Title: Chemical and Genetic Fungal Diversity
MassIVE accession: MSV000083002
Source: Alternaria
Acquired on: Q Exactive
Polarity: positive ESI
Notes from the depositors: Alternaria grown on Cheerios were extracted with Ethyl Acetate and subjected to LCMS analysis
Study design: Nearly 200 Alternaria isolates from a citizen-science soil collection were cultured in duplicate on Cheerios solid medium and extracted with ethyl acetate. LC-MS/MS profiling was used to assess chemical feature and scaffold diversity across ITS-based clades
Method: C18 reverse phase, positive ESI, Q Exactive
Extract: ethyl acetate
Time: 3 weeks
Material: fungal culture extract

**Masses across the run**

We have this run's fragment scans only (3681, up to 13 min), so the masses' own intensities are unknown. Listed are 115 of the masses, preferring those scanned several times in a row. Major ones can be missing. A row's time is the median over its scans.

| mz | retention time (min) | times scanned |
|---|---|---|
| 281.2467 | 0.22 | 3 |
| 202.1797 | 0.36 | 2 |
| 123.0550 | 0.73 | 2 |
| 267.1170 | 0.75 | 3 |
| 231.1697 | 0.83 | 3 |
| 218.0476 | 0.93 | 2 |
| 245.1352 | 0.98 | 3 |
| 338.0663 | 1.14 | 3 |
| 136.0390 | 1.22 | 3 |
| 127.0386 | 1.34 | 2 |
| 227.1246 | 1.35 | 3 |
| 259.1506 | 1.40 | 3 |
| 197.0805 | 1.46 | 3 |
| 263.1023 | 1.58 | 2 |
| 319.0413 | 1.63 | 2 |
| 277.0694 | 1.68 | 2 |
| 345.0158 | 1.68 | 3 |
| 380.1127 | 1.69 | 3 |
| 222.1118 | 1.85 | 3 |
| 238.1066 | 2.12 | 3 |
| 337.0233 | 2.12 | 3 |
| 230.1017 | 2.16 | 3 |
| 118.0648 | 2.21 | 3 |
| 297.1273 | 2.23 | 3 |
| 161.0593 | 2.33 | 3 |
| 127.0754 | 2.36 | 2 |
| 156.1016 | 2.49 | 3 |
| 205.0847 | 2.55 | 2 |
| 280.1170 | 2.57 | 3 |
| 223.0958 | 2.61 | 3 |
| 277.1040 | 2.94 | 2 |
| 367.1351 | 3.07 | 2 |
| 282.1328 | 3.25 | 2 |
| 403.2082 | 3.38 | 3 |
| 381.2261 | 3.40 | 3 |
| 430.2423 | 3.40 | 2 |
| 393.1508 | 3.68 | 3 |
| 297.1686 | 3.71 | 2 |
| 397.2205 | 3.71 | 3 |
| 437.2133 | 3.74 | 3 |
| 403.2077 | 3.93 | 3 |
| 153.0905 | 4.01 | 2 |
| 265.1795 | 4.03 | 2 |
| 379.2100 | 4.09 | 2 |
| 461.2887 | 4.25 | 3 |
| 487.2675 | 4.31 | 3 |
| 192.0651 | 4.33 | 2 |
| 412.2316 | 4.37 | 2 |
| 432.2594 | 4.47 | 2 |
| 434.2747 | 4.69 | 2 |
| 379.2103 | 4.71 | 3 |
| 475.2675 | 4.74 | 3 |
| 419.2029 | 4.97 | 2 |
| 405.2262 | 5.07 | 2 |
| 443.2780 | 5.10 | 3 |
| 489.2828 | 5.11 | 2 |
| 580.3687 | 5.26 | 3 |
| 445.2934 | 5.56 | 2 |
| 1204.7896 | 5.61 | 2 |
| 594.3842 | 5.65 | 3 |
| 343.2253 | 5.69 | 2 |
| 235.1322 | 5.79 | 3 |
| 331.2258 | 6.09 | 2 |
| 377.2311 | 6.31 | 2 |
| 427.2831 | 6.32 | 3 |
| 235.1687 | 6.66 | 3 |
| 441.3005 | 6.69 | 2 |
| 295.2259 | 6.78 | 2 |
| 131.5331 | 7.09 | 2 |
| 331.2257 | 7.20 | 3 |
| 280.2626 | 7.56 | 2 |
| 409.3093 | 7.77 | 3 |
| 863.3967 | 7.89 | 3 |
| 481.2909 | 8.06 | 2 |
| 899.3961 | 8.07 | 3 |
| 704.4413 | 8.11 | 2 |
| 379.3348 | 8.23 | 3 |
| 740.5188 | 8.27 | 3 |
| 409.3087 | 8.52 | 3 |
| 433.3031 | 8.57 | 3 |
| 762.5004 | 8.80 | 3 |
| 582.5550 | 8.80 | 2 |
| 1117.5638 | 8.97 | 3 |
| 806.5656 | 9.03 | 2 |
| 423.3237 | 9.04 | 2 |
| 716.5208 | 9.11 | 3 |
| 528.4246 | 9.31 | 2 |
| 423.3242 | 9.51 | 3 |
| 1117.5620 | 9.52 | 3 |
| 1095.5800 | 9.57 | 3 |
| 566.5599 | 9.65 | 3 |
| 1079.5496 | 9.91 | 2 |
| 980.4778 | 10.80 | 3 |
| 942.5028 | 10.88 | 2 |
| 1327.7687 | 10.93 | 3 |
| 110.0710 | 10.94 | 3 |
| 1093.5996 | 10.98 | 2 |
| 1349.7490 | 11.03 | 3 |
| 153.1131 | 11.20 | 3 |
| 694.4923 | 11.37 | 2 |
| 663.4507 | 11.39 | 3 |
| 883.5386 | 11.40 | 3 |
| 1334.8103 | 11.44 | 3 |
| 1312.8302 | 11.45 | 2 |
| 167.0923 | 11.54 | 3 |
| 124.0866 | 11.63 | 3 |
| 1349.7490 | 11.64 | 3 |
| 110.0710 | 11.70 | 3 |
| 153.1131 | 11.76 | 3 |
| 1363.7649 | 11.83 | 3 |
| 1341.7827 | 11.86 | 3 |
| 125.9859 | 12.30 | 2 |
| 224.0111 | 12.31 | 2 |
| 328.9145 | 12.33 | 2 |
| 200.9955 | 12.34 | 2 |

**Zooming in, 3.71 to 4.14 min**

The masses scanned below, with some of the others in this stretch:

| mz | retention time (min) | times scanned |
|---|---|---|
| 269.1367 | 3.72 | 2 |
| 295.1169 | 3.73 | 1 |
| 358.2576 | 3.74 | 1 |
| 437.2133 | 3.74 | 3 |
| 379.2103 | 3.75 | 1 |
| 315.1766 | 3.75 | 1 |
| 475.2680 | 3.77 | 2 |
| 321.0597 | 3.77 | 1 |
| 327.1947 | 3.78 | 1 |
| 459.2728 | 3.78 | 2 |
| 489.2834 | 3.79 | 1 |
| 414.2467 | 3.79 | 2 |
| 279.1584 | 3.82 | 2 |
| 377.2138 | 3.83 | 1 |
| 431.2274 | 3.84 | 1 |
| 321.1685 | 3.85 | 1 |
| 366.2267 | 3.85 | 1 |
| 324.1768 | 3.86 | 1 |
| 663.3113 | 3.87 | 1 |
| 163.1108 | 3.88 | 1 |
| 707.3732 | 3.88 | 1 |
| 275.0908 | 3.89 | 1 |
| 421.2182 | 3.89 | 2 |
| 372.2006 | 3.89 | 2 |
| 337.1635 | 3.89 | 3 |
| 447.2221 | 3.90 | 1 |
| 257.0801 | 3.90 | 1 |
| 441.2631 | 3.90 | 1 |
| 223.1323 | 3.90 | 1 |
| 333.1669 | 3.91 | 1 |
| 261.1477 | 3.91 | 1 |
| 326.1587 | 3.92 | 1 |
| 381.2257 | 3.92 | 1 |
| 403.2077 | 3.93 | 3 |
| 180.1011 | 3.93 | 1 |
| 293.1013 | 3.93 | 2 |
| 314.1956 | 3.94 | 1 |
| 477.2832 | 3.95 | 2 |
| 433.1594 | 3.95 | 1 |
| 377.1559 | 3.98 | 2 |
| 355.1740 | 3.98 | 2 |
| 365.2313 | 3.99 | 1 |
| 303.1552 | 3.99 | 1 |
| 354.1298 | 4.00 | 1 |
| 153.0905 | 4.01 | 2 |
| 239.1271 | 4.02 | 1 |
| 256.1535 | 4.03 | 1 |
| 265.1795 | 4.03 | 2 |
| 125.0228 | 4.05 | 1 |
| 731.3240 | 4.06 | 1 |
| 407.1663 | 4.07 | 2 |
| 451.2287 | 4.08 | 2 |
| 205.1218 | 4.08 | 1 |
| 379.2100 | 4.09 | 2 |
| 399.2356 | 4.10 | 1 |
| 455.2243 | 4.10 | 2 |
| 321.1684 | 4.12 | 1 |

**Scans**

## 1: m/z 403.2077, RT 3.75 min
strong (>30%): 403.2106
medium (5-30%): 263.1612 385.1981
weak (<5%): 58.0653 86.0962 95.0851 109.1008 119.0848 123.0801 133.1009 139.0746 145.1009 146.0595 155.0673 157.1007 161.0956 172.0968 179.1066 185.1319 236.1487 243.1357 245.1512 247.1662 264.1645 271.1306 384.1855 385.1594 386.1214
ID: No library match. Formula: undetermined. Precursor loses H2O to 385.1981. Fragments with one fitting formula: 172.0968 C8H14NO3+, 157.1007 C12H13+, 145.1009 C11H13+, 133.1009 C10H13+, 123.0801 C8H11O+, 119.0848 C9H11+, 109.1008 C8H13+, 95.0851 C7H11+, 86.0962 C5H12N+, 58.0653 C3H8N+. Possible markers: 86.0962 (leucine or isoleucine immonium).

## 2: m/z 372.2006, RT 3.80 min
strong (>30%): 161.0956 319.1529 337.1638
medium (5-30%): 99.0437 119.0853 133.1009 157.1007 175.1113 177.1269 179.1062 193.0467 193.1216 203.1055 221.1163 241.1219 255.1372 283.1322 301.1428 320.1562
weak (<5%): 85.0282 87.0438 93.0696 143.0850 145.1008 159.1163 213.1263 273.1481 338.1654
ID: Likely formula C18H26O7 ([M+NH4]+, ion C18H30NO7+). Confidence 0.97.
Peak formulas, by exact mass:
- 337.1638: C18H25O6+ loss of H2O + NH3
- 319.1529: C18H23O5+ loss of 2 H2O + NH3
- 301.1428: C18H21O4+
- 283.1322: C18H19O3+
- 273.1481: C17H21O3+
- 255.1372: C17H19O2+
- 241.1219: C16H17O2+
- 221.1163: C13H17O3+
- 203.1055: C13H15O2+
- 193.1216: C12H17O2+
- 179.1062: C11H15O2+
- 177.1269: C12H17O+
- 175.1113: C12H15O+
- 161.0956: C11H13O+
- 159.1163: C12H15+
- 157.1007: C12H13+
- 145.1008: C11H13+
- 143.0850: C11H11+
- 133.1009: C10H13+
- 119.0853: C9H11+
- 99.0437: C5H7O2+

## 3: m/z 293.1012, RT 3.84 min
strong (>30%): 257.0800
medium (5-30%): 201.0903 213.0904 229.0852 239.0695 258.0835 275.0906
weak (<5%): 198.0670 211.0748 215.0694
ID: Altenuene, C15H16O6, [M+H]+, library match (level 2). SMILES COc1cc(O)c2c(c1)C1=CC(O)C(O)CC1(C)OC2=O.
Peak formulas, by exact mass:
- 275.0906: C15H15O5+ loss of H2O
- 257.0800: C15H13O4+ loss of 2 H2O
- 239.0695: C15H11O3+ loss of 3 H2O
- 229.0852: C14H13O3+ loss of CH2O2 + H2O
- 215.0694: C13H11O3+ loss of C2H6O3
- 213.0904: C14H13O2+ loss of CH4O4
- 211.0748: C14H11O2+
- 201.0903: C13H13O2+ loss of C2H4O4

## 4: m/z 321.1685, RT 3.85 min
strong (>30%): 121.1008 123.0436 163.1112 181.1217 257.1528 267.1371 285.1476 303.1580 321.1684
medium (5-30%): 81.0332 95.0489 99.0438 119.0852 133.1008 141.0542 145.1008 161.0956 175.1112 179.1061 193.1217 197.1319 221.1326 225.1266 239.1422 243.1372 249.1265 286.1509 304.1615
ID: The ion is C18H25O5+. Confidence 1.00.
Peak formulas, by exact mass:
- 321.1684: C18H25O5+ precursor
- 303.1580: C18H23O4+ loss of H2O
- 285.1476: C18H21O3+ loss of 2 H2O
- 267.1371: C18H19O2+ loss of 3 H2O
- 257.1528: C17H21O2+ loss of CH2O2 + H2O
- 249.1265: C18H17O+
- 243.1372: C16H19O2+ loss of C2H6O3
- 239.1422: C17H19O+
- 225.1266: C16H17O+
- 221.1326: C17H17+
- 197.1319: C15H17+
- 193.1217: C12H17O2+
- 181.1217: C11H17O2+
- 179.1061: C11H15O2+
- 175.1112: C12H15O+
- 163.1112: C11H15O+
- 161.0956: C11H13O+
- 145.1008: C11H13+
- 141.0542: C7H9O3+
- 133.1008: C10H13+
- 123.0436: C7H7O2+
- 121.1008: C9H13+
- 119.0852: C9H11+
- 99.0438: C5H7O2+
- 95.0489: C6H7O+
- 81.0332: C5H5O+

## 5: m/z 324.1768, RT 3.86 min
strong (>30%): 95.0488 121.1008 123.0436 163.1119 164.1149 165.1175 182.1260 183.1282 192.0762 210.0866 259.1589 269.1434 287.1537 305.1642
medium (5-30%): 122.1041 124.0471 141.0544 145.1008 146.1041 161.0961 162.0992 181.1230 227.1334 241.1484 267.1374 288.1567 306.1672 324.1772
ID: The ion is C15H27NNaO5+. Another ion of the same compound would help confirm this. Much of the strong signal is not assigned to this ion.

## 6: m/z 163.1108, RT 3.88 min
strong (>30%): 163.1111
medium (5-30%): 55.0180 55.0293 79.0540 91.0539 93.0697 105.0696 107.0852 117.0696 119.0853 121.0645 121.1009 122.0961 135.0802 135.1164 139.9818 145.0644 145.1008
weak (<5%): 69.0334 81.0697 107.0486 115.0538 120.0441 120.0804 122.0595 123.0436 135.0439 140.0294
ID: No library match. Ranked ion formulas (unconfirmed): C11H15O+, score 0.91. Assuming C11H15O+: peaks explained: 145.1008 C11H13+, 135.1164 C10H15+, 135.0802 C9H11O+, 121.1009 C9H13+, 121.0645 C8H9O+, 119.0853 C9H11+, 117.0696 C9H9+, 115.0538 C9H7+, 107.0852 C8H11+, 107.0486 C7H7O+, 105.0696 C8H9+, 93.0697 C7H9+, 91.0539 C7H7+, 81.0697 C6H9+, 79.0540 C6H7+, 69.0334 C4H5O+, 55.0180 C3H3O+. Precursor loses H2O to 145.1008, C2H4 to 135.0802, C3H6 to 121.0645, C2H6O to 117.0696.

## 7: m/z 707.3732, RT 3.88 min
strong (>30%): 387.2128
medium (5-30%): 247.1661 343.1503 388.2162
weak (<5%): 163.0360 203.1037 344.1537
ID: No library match. Ranked ion formulas (unconfirmed): C39H56NaO10+, score 0.33.

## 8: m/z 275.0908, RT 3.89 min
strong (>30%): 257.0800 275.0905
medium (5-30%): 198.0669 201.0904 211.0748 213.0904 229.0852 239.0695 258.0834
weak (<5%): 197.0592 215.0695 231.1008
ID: The ion is C15H15O5+. Confidence 1.00.
Peak formulas, by exact mass:
- 275.0905: C15H15O5+ precursor
- 257.0800: C15H13O4+ loss of H2O
- 239.0695: C15H11O3+ loss of 2 H2O
- 229.0852: C14H13O3+ loss of CH2O2
- 213.0904: C14H13O2+ loss of CH2O3
- 211.0748: C14H11O2+ loss of CH2O2 + H2O
- 201.0904: C13H13O2+ loss of C2H2O3
- 197.0592: C13H9O2+ loss of C2H6O3

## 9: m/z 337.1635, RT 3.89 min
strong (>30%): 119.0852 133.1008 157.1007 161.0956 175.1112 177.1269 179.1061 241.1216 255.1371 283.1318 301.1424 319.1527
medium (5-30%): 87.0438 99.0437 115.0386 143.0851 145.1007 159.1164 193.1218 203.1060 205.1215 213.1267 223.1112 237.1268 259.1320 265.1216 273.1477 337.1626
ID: Likely formula C18H24O6 ([M+H]+, ion C18H25O6+). Confidence 0.74.
Peak formulas, by exact mass:
- 337.1626: C18H25O6+ precursor
- 319.1527: C18H23O5+ loss of H2O
- 301.1424: C18H21O4+ loss of 2 H2O
- 283.1318: C18H19O3+ loss of 3 H2O
- 273.1477: C17H21O3+ loss of CH2O2 + H2O
- 265.1216: C18H17O2+
- 259.1320: C16H19O3+ loss of C2H6O3
- 255.1371: C17H19O2+
- 241.1216: C16H17O2+
- 237.1268: C17H17O+
- 223.1112: C16H15O+
- 213.1267: C15H17O+
- 205.1215: C13H17O2+
- 203.1060: C13H15O2+
- 193.1218: C12H17O2+
- 179.1061: C11H15O2+
- 177.1269: C12H17O+
- 175.1112: C12H15O+
- 161.0956: C11H13O+
- 159.1164: C12H15+
- 157.1007: C12H13+
- 145.1007: C11H13+
- 143.0851: C11H11+
- 133.1008: C10H13+
- 119.0852: C9H11+
- 115.0386: C5H7O3+
- 99.0437: C5H7O2+
- 87.0438: C4H7O2+
Ranked candidates for C18H24O6 [M+H]+:
- Dihydrotetrodecamycin, CC1OC(=O)C2=C1OC1C(O)C3(O)CCCCC3C(C)(C2=O)C1C, p=5%
- CC(CCC(=O)O)C1=CCC2(C)OC3=C(CC12)C(=O)C(O)CC3O (in silico), p=3%
- other, p=92%

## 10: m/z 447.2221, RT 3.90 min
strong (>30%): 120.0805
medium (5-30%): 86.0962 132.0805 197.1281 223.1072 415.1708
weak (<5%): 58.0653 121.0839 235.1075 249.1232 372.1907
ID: Likely formula C22H30N4O6 ([M+H]+, ion C22H31N4O6+). Confidence 0.75. Likely class: Polypeptides.
Peak formulas, by exact mass:
- 372.1907: C20H26N3O4+ loss of C2H5NO2
- 235.1075: C12H15N2O3+
- 223.1072: C11H15N2O3+
- 197.1281: C10H17N2O2+
- 132.0805: C9H10N+
- 120.0805: C8H10N+
- 86.0962: C5H12N+
- 58.0653: C3H8N+

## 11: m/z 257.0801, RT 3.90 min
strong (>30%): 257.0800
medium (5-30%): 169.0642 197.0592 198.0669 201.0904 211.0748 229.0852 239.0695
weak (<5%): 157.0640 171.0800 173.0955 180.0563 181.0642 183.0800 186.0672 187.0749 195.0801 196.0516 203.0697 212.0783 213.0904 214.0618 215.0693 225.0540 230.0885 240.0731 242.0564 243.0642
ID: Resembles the [M+H-H2O]+ spectrum of Altenuene (COc1cc(O)c2c(c1)C1=CC(O)C(O)CC1(C)OC2=O, m/z 275.0914); the precursor differs by -H2O. 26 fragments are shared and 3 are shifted. Ion formula C15H13O4+. The formula is firmer than the structure.
Peak formulas, by exact mass:
- 257.0800: C15H13O4+ precursor
- 242.0564: C14H10O4+•
- 239.0695: C15H11O3+ loss of H2O
- 229.0852: C14H13O3+ loss of CO
- 225.0540: C14H9O3+ loss of CH4O
- 215.0693: C13H11O3+ loss of C2H2O
- 214.0618: C13H10O3+•
- 213.0904: C14H13O2+ loss of CO2
- 211.0748: C14H11O2+ loss of CH2O2
- 201.0904: C13H13O2+ loss of C2O2
- 198.0669: C13H10O2+•
- 197.0592: C13H9O2+ loss of C2H4O2
- 195.0801: C14H11O+ loss of CH2O3
- 187.0749: C12H11O2+ loss of C3H2O2
- 183.0800: C13H11O+ loss of C2H2O3
- 181.0642: C13H9O+ loss of C2H4O3
- 171.0800: C12H11O+ loss of C3H2O3
- 169.0642: C12H9O+ loss of C3H4O3
- 157.0640: C11H9O+

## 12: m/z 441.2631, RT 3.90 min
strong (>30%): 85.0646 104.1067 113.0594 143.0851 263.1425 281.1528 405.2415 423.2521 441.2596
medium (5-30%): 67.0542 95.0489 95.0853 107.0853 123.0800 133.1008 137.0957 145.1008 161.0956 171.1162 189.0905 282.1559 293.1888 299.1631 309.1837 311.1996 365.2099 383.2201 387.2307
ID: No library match. Formula: undetermined. Precursor loses H2O to 423.2521, 2 H2O to 405.2415, 3 H2O to 387.2307. Fragments with one fitting formula: 171.1162 C13H15+, 145.1008 C11H13+, 143.0851 C11H11+, 137.0957 C9H13O+, 133.1008 C10H13+, 123.0800 C8H11O+, 113.0594 C6H9O2+, 107.0853 C8H11+, 104.1067 C5H14NO+, 95.0853 C7H11+, 95.0489 C6H7O+, 85.0646 C5H9O+, 67.0542 C5H7+. Possible markers: 104.1067 (choline).

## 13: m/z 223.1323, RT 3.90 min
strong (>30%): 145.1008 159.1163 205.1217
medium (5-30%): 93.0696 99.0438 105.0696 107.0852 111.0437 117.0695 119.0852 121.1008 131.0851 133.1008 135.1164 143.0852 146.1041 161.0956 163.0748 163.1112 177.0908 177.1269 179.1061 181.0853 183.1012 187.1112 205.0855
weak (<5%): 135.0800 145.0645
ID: The ion is C13H19O3+. Confidence 1.00.
Peak formulas, by exact mass:
- 205.1217: C13H17O2+ loss of H2O
- 187.1112: C13H15O+ loss of 2 H2O
- 183.1012: C10H15O3+ loss of C3H4
- 181.0853: C10H13O3+ loss of C3H6
- 179.1061: C11H15O2+ loss of C2H4O
- 177.1269: C12H17O+ loss of CH2O2
- 177.0908: C11H13O2+ loss of C2H6O
- 163.1112: C11H15O+ loss of C2H4O2
- 163.0748: C10H11O2+ loss of C3H8O
- 161.0956: C11H13O+ loss of C2H6O2
- 159.1163: C12H15+ loss of CH2O2 + H2O
- 145.1008: C11H13+ loss of C2H6O3
- 145.0645: C10H9O+
- 143.0852: C11H11+
- 135.1164: C10H15+ loss of C3H4O3
- 135.0800: C9H11O+ loss of C4H8O2
- 133.1008: C10H13+ loss of C3H6O3
- 131.0851: C10H11+ loss of C3H8O3
- 121.1008: C9H13+
- 119.0852: C9H11+
- 117.0695: C9H9+
- 111.0437: C6H7O2+
- 107.0852: C8H11+
- 105.0696: C8H9+
- 99.0438: C5H7O2+
- 93.0696: C7H9+

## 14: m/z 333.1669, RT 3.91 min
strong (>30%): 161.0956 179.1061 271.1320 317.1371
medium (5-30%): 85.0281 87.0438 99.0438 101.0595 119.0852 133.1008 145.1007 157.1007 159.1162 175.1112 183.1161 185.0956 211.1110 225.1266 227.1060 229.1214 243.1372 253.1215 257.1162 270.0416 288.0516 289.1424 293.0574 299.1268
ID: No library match. Formula: undetermined. Fragments with one fitting formula: 159.1162 C12H15+, 157.1007 C12H13+, 145.1007 C11H13+, 133.1008 C10H13+, 119.0852 C9H11+, 101.0595 C5H9O2+, 99.0438 C5H7O2+, 87.0438 C4H7O2+, 85.0281 C4H5O2+.

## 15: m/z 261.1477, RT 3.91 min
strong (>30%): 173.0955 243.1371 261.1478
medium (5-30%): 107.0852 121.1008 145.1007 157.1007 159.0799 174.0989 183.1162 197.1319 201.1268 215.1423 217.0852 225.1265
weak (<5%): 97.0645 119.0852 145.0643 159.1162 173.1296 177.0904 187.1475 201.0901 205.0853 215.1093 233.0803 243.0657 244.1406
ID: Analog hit: Terrecyclic Acid | C=C1C(=O)CC2C3CCC(C(=O)O)C12CC3(C)C | [M+H]+ | delta +12.0000 | +C. 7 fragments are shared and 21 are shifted. Likely C16H20O3, observed as [M+H]+. The formula is firmer than the structure.
Peak formulas, by exact mass:
- 261.1478: C16H21O3+ precursor
- 243.1371: C16H19O2+ loss of H2O
- 225.1265: C16H17O+ loss of 2 H2O
- 215.1423: C15H19O+ loss of CH2O2
- 205.0853: C12H13O3+ loss of C4H8
- 201.1268: C14H17O+ loss of C2H4O2
- 197.1319: C15H17+ loss of CH2O2 + H2O
- 187.1475: C14H19+ loss of C2H2O3
- 183.1162: C14H15+ loss of C2H6O3
- 177.0904: C11H13O2+ loss of C5H8O
- 173.0955: C12H13O+ loss of C4H8O2
- 159.1162: C12H15+
- 159.0799: C11H11O+
- 157.1007: C12H13+
- 145.1007: C11H13+
- 145.0643: C10H9O+
- 121.1008: C9H13+
- 119.0852: C9H11+
- 107.0852: C8H11+

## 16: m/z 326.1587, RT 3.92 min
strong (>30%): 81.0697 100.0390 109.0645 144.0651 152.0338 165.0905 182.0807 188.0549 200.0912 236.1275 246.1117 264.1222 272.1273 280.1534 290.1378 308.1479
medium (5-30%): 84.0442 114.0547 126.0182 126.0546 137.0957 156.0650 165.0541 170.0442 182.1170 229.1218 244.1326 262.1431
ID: Likely formula C16H23NO6 ([M+H]+, ion C16H24NO6+). Confidence 0.98.
Peak formulas, by exact mass:
- 308.1479: C16H22NO5+ loss of H2O
- 290.1378: C16H20NO4+ loss of 2 H2O
- 280.1534: C15H22NO4+ loss of CH2O2
- 272.1273: C16H18NO3+ loss of 3 H2O
- 264.1222: C14H18NO4+ loss of C2H6O2
- 262.1431: C15H20NO3+ loss of CH2O2 + H2O
- 246.1117: C14H16NO3+
- 244.1326: C15H18NO2+
- 236.1275: C13H18NO3+ loss of C3H6O3
- 229.1218: C15H17O2+
- 200.0912: C9H14NO4+
- 188.0549: C7H10NO5+
- 182.1170: C10H16NO2+
- 182.0807: C9H12NO3+
- 170.0442: C7H8NO4+
- 165.0905: C10H13O2+
- 165.0541: C9H9O3+
- 156.0650: C7H10NO3+
- 152.0338: C7H6NO3+
- 144.0651: C6H10NO3+
- 137.0957: C9H13O+
- 126.0546: C6H8NO2+
- 126.0182: C5H4NO3+
- 114.0547: C5H8NO2+
- 109.0645: C7H9O+
- 100.0390: C4H6NO2+
- 84.0442: C4H6NO+
- 81.0697: C6H9+

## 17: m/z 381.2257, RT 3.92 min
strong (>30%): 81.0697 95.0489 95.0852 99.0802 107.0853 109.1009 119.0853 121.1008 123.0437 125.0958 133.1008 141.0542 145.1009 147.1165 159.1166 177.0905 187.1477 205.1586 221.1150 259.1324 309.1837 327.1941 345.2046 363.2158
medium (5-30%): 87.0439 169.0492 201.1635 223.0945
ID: The ion is C21H33O6+. Confidence 1.00.
Peak formulas, by exact mass:
- 363.2158: C21H31O5+ loss of H2O
- 345.2046: C21H29O4+ loss of 2 H2O
- 327.1941: C21H27O3+ loss of 3 H2O
- 309.1837: C21H25O2+
- 205.1586: C14H21O+
- 201.1635: C15H21+
- 187.1477: C14H19+
- 177.0905: C11H13O2+
- 169.0492: C8H9O4+
- 159.1166: C12H15+
- 147.1165: C11H15+
- 145.1009: C11H13+
- 141.0542: C7H9O3+
- 133.1008: C10H13+
- 125.0958: C8H13O+
- 123.0437: C7H7O2+
- 121.1008: C9H13+
- 119.0853: C9H11+
- 109.1009: C8H13+
- 107.0853: C8H11+
- 99.0802: C6H11O+
- 95.0852: C7H11+
- 95.0489: C6H7O+
- 87.0439: C4H7O2+
- 81.0697: C6H9+

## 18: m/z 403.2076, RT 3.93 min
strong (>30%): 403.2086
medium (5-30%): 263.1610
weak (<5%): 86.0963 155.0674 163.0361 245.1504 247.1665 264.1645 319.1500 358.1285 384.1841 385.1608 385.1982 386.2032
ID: Likely formula C21H32O6 ([M+Na]+, ion C21H32NaO6+). Confidence 0.94.
Peak formulas, by exact mass:
- 403.2086: C21H32NaO6+ precursor
- 385.1982: C21H30NaO5+ loss of H2O
- 319.1500: C16H24NaO5+ loss of C5H8O
- 263.1610: C14H24NaO3+
- 247.1665: C14H24NaO2+
- 245.1504: C14H22NaO2+
- 163.0361: C7H8NaO3+
- 155.0674: C6H12NaO3+

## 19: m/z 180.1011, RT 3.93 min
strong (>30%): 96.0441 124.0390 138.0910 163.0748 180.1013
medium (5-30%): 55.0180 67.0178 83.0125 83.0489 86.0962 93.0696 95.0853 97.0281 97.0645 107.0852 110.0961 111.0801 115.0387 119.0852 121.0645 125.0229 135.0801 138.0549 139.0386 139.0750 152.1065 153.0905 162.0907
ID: Ion formula probably C10H14NO2+. Confidence 0.87.
Peak formulas, by exact mass:
- 180.1013: C10H14NO2+ precursor
- 163.0748: C10H11O2+ loss of NH3
- 162.0907: C10H12NO+ loss of H2O
- 153.0905: C9H13O2+ loss of HCN
- 152.1065: C9H14NO+ loss of CO
- 139.0750: C8H11O2+ loss of C2H3N
- 138.0910: C8H12NO+ loss of C2H2O
- 138.0549: C7H8NO2+ loss of C3H6
- 135.0801: C9H11O+ loss of CH3NO
- 124.0390: C6H6NO2+ loss of C4H8
- 121.0645: C8H9O+ loss of C2H5NO
- 119.0852: C9H11+ loss of CH3NO2
- 111.0801: C7H11O+ loss of C3H3NO
- 110.0961: C7H12N+ loss of C3H2O2
- 107.0852: C8H11+ loss of C2H3NO2
- 97.0645: C6H9O+ loss of C4H5NO
- 97.0281: C5H5O2+ loss of C5H9N
- 96.0441: C5H6NO+ loss of C5H8O
- 95.0853: C7H11+ loss of C3H3NO2
- 93.0696: C7H9+ loss of C3H5NO2
- 83.0489: C5H7O+ loss of C5H7NO
- 83.0125: C4H3O2+ loss of C6H11N
- 67.0178: C4H3O+
- 55.0180: C3H3O+

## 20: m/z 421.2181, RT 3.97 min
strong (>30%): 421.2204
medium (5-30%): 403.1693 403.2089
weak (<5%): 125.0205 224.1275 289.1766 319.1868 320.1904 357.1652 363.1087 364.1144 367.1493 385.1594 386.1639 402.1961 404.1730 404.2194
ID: Likely formula C21H34O7 ([M+Na]+, ion C21H34NaO7+). Confidence 0.94.
Peak formulas, by exact mass:
- 421.2204: C21H34NaO7+ precursor
- 403.2089: C21H32NaO6+ loss of H2O
- 319.1868: C17H28NaO4+
- 289.1766: C16H26NaO3+
- 125.0205: C4H6NaO3+

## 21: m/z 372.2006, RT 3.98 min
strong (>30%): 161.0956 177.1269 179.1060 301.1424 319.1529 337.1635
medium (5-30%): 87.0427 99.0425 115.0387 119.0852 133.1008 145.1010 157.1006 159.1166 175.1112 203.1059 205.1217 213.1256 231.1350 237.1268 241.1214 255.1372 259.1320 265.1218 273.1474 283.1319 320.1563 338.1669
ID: Likely formula C18H26O7 ([M+NH4]+, ion C18H30NO7+). Confidence 0.97.
Peak formulas, by exact mass:
- 337.1635: C18H25O6+ loss of H2O + NH3
- 319.1529: C18H23O5+ loss of 2 H2O + NH3
- 301.1424: C18H21O4+
- 283.1319: C18H19O3+
- 273.1474: C17H21O3+
- 259.1320: C16H19O3+
- 255.1372: C17H19O2+
- 241.1214: C16H17O2+
- 237.1268: C17H17O+
- 205.1217: C13H17O2+
- 203.1059: C13H15O2+
- 179.1060: C11H15O2+
- 177.1269: C12H17O+
- 175.1112: C12H15O+
- 161.0956: C11H13O+
- 159.1166: C12H15+
- 157.1006: C12H13+
- 145.1010: C11H13+
- 133.1008: C10H13+
- 119.0852: C9H11+
- 115.0387: C5H7O3+

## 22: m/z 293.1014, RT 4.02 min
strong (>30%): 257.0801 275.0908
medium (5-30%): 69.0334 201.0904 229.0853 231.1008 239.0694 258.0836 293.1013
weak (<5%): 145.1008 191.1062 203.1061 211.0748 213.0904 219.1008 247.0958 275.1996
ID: C15H16O6, [M+H]+: Altenuene or an isomer (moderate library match). COc1cc(O)c2c(c1)C1=CC(O)C(O)CC1(C)OC2=O.
Peak formulas, by exact mass:
- 293.1013: C15H17O6+ precursor
- 275.0908: C15H15O5+ loss of H2O
- 257.0801: C15H13O4+ loss of 2 H2O
- 239.0694: C15H11O3+ loss of 3 H2O
- 231.1008: C14H15O3+ loss of CH2O3
- 229.0853: C14H13O3+ loss of CH2O2 + H2O
- 213.0904: C14H13O2+ loss of CH4O4
- 211.0748: C14H11O2+
- 203.1061: C13H15O2+ loss of C2H2O4
- 201.0904: C13H13O2+ loss of C2H4O4
- 191.1062: C12H15O2+
- 69.0334: C4H5O+

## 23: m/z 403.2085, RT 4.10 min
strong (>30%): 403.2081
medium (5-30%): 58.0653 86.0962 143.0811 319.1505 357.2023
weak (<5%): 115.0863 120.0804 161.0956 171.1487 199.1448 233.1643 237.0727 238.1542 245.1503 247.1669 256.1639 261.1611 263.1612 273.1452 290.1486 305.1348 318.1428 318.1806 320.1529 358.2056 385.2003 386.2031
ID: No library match. Ranked ion formulas (unconfirmed): C19H27N6O4+, score 0.26. Precursor loses CH2O2 to 357.2023. Fragments with one fitting formula: 171.1487 C9H19N2O+, 143.0811 C6H11N2O2+, 120.0804 C8H10N+, 115.0863 C5H11N2O+, 86.0962 C5H12N+, 58.0653 C3H8N+. Possible markers: 120.0804 (phenylalanine immonium), 86.0962 (leucine or isoleucine immonium).

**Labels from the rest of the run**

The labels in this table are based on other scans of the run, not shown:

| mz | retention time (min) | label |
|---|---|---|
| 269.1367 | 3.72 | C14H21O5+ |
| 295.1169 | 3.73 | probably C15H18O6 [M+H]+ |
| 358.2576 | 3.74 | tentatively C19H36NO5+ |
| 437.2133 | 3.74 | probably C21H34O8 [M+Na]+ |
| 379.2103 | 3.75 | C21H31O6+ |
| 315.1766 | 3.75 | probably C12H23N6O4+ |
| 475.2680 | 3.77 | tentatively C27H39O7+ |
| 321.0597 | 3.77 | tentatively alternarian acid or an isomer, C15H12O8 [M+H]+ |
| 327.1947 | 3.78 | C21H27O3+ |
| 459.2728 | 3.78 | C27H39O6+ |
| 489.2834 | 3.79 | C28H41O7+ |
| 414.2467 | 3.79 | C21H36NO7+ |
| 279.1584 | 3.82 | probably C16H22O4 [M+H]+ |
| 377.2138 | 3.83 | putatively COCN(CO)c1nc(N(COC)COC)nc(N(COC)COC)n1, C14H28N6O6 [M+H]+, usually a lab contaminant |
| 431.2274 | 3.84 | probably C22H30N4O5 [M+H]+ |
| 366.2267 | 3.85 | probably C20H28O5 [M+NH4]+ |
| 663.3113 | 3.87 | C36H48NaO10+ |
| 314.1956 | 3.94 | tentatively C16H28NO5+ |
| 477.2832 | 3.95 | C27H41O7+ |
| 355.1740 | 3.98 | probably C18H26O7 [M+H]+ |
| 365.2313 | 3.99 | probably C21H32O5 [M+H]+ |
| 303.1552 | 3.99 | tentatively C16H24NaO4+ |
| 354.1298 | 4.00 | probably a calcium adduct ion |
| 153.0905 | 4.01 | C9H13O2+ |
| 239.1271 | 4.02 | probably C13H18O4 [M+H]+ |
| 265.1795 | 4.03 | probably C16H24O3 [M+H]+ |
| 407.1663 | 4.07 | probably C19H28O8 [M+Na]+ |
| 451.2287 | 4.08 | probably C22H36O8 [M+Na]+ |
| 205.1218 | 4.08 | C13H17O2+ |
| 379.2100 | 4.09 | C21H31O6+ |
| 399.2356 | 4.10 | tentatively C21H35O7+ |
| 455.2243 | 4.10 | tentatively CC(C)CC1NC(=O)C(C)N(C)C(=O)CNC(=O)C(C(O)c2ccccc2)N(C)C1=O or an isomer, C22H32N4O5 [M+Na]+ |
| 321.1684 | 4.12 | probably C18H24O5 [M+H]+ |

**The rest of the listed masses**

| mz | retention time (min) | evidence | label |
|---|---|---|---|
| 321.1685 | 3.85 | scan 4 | C18H25O5+ |
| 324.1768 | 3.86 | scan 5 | probably C15H27NNaO5+ (the spectrum may be mixed) |
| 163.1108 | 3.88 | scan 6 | unknown |
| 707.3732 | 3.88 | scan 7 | unknown |
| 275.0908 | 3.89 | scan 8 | C15H15O5+ |
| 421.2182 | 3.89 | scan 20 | probably C21H34O7 [M+Na]+ |
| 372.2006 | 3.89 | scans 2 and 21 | probably C18H26O7 [M+NH4]+ |
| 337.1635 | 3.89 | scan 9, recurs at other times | probably C18H24O6 [M+H]+ (perhaps background, or a peak's tail) |
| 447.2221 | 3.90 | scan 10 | probably C22H30N4O6 [M+H]+ |
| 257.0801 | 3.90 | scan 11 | C15H13O4+ |
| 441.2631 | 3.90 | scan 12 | unknown |
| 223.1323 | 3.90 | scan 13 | C13H19O3+ |
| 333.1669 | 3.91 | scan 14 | unknown |
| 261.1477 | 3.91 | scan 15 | probably C16H20O3 [M+H]+ |
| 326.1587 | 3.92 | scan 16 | probably C16H23NO6 [M+H]+ |
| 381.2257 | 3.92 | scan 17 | C21H33O6+ |
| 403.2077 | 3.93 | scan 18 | probably C21H32O6 [M+Na]+ |
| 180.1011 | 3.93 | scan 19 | tentatively C10H14NO2+ |
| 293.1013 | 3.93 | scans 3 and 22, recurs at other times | putatively Altenuene, C15H16O6 [M+H]+ (perhaps background, or a peak's tail) |
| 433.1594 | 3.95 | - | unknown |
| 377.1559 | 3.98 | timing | probably [M+Na]+ of the molecule that gives 355.1740 (C18H26O7) |
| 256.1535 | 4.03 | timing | probably [M+NH4]+ of the molecule that gives 239.1271 (C13H18O4) |
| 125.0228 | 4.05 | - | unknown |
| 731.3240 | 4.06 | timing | probably [2M+Na]+ of the molecule that gives 355.1740 (C18H26O7) |

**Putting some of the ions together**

- At 3.98 min, 3 masses probably come from one molecule, C18H26O7: 355.1740 [M+H]+, 377.1559 [M+Na]+ and 731.3240 [2M+Na]+.
- At 4.02 min, 2 masses probably come from one molecule, C13H18O4: 239.1271 [M+H]+ and 256.1535 [M+NH4]+.